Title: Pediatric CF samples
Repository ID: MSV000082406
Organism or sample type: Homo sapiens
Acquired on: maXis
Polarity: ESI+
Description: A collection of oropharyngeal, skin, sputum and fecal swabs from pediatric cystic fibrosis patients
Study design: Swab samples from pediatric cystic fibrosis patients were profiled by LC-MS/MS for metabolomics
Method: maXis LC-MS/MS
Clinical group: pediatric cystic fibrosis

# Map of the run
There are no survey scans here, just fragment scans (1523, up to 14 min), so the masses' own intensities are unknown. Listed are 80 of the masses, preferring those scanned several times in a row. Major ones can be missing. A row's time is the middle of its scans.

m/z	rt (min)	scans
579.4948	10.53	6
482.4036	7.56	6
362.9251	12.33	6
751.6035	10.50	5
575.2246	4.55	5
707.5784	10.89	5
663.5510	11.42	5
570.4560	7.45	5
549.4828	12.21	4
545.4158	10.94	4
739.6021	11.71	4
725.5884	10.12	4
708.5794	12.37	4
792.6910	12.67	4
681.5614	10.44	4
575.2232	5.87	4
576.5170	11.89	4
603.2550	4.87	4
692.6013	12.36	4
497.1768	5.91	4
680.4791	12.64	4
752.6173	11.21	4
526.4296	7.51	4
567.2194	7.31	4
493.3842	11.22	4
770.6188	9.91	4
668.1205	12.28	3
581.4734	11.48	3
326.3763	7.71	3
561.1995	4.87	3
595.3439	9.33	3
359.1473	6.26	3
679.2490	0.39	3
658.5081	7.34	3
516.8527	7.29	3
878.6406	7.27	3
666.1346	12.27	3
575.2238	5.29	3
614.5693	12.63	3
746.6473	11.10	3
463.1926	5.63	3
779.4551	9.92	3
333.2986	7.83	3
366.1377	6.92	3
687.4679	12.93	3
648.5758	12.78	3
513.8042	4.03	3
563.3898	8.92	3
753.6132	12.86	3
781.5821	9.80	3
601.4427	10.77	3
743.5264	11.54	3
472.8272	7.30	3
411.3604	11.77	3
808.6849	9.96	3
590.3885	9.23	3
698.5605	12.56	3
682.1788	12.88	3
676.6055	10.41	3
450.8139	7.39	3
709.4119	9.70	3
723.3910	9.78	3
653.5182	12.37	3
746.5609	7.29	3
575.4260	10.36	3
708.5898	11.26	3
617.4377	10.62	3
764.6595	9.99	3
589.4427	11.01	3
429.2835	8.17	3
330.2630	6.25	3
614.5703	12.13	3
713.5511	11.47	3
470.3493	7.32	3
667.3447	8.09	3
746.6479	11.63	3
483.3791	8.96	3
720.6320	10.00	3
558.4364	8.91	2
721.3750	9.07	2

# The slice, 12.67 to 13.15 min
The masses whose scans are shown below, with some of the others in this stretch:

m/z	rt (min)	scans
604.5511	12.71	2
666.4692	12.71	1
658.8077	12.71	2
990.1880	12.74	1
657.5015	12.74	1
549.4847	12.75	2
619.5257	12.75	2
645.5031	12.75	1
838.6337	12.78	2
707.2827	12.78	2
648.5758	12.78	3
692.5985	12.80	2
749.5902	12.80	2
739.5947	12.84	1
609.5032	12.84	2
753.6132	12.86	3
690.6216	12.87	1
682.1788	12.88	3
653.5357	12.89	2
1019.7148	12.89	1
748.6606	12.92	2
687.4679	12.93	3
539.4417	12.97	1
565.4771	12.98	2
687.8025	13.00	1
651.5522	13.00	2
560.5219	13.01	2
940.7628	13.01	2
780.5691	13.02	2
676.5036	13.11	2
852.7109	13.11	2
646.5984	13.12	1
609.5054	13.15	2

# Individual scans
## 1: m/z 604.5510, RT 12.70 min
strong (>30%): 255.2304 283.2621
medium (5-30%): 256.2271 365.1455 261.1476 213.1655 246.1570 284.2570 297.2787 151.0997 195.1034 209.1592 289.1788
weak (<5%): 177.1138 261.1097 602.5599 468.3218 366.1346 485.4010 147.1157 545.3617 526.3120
Candidate ion formulas, none certain: C35H74NO6+ 0.19.

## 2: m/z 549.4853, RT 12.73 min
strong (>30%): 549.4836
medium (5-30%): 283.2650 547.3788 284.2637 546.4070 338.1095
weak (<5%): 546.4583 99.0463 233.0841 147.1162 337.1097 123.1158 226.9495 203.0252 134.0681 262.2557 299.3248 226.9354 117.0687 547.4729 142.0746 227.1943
Tentative composition C33H66NaO4+. This ion alone may not settle the call.

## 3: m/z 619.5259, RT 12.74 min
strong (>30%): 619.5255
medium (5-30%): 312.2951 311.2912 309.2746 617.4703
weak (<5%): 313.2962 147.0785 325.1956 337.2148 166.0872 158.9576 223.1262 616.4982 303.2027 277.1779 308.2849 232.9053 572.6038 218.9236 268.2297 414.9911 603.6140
Tentative composition C39H71O5+. This scan alone may not settle the call.

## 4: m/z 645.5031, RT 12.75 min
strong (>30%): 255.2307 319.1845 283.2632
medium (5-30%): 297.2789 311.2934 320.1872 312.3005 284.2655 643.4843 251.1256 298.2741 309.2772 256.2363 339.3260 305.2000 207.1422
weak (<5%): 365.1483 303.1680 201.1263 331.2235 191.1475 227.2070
Candidate ion formulas, none certain: C35H69N2O8+ 0.42.

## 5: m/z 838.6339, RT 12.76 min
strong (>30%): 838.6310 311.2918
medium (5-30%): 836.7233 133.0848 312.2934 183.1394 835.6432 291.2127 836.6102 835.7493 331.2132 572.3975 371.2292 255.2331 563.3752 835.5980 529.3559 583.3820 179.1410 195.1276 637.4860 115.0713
Tentative composition C46H89NNaO10+. This ion alone may not settle the call.

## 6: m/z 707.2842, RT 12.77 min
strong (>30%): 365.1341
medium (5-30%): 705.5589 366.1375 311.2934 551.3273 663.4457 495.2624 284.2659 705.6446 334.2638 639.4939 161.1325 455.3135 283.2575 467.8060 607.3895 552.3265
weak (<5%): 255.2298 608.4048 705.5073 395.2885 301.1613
Tentative composition C40H44NaO10+. This scan alone may not settle the call. Estimated probability 0.67.
Peak assignments: 495.2624: C35H36NaO+ | 365.1341: C20H22NaO5+ | 301.1613: C13H26NaO6+ | 255.2298: C16H31O2+ | 161.1325: C12H17+

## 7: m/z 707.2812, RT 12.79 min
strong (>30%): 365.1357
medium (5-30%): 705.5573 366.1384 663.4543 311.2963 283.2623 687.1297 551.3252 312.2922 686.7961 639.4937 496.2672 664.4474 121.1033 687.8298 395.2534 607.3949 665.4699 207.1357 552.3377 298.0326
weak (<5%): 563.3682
Tentative composition C40H44NaO10+.

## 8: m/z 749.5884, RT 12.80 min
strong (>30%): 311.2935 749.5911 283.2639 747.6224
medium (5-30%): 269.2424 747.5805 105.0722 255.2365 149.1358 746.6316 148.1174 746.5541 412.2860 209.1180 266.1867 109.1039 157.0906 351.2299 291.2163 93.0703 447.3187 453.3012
By mass alone: 93.0703 C7H9+.

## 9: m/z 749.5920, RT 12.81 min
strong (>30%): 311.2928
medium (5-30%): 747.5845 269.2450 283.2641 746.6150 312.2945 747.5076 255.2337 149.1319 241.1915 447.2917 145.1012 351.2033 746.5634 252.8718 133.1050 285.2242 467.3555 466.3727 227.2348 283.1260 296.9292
By mass alone: 149.1319 C11H17+, 145.1012 C11H13+.

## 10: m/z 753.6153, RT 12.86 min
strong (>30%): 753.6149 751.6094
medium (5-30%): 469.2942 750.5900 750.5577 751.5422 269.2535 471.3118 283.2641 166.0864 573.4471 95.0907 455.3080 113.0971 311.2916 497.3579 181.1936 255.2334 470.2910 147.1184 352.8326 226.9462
By mass alone: 166.0864 C9H12NO2+.

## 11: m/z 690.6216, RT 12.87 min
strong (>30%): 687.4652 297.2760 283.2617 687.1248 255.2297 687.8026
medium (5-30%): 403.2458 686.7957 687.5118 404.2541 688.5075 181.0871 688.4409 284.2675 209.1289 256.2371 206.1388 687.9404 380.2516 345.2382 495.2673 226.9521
No annotation.

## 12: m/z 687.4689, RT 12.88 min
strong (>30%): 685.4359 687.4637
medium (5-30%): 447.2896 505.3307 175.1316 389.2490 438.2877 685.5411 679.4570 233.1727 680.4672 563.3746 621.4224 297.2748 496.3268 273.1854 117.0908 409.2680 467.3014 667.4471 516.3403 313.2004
By mass alone: 117.0908 C6H13O2+.

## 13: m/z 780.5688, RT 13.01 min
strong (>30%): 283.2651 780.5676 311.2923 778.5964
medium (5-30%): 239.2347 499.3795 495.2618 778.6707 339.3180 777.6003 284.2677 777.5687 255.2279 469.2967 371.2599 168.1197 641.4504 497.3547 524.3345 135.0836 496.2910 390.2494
Unknown.

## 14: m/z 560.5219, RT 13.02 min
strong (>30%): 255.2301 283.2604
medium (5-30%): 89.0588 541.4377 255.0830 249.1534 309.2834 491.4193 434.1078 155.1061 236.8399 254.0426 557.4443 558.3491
Likely formula C33H66O5 ([M+NH4]+, ion C33H70NO5+). This scan alone may not settle the call. Estimated probability 0.85.
Peak assignments: 255.2301: C16H31O2+ | 155.1061: C9H15O2+

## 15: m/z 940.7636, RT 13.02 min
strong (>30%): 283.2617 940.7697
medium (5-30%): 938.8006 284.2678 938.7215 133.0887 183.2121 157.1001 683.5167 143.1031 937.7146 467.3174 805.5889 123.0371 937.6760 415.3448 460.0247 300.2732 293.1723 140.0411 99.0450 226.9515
By mass alone: 157.1001 C12H13+.

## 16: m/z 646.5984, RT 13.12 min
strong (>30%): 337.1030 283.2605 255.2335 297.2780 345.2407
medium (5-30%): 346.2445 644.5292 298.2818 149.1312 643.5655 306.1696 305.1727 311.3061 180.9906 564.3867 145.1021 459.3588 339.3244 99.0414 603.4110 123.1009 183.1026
By mass alone: 149.1312 C11H17+.

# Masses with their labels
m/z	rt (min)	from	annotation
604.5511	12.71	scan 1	not assigned
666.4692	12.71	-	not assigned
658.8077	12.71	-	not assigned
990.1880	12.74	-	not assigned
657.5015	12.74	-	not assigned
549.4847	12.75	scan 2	tentatively C33H66NaO4+
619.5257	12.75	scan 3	tentatively C39H71O5+
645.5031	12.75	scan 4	not assigned
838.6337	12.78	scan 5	tentatively C46H89NNaO10+
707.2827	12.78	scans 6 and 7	tentatively C40H44NaO10+
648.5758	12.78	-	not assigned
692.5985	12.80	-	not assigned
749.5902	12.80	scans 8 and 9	not assigned
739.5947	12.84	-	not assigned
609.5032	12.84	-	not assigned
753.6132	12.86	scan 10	not assigned
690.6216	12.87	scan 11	not assigned
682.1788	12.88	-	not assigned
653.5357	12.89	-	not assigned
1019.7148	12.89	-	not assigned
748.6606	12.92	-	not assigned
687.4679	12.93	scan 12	not assigned
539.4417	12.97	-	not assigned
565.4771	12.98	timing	probably [M+Na]+ of the molecule that gives 560.5219 (C33H66O5)
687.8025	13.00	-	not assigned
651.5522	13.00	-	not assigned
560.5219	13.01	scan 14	probably C33H66O5 [M+NH4]+
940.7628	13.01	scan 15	not assigned
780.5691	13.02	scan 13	not assigned
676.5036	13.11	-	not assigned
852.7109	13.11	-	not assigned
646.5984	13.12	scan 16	not assigned
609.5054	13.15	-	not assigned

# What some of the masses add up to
- At 13.01 min, 2 masses probably come from one molecule, C33H66O5: 560.5219 [M+NH4]+ and 565.4771 [M+Na]+.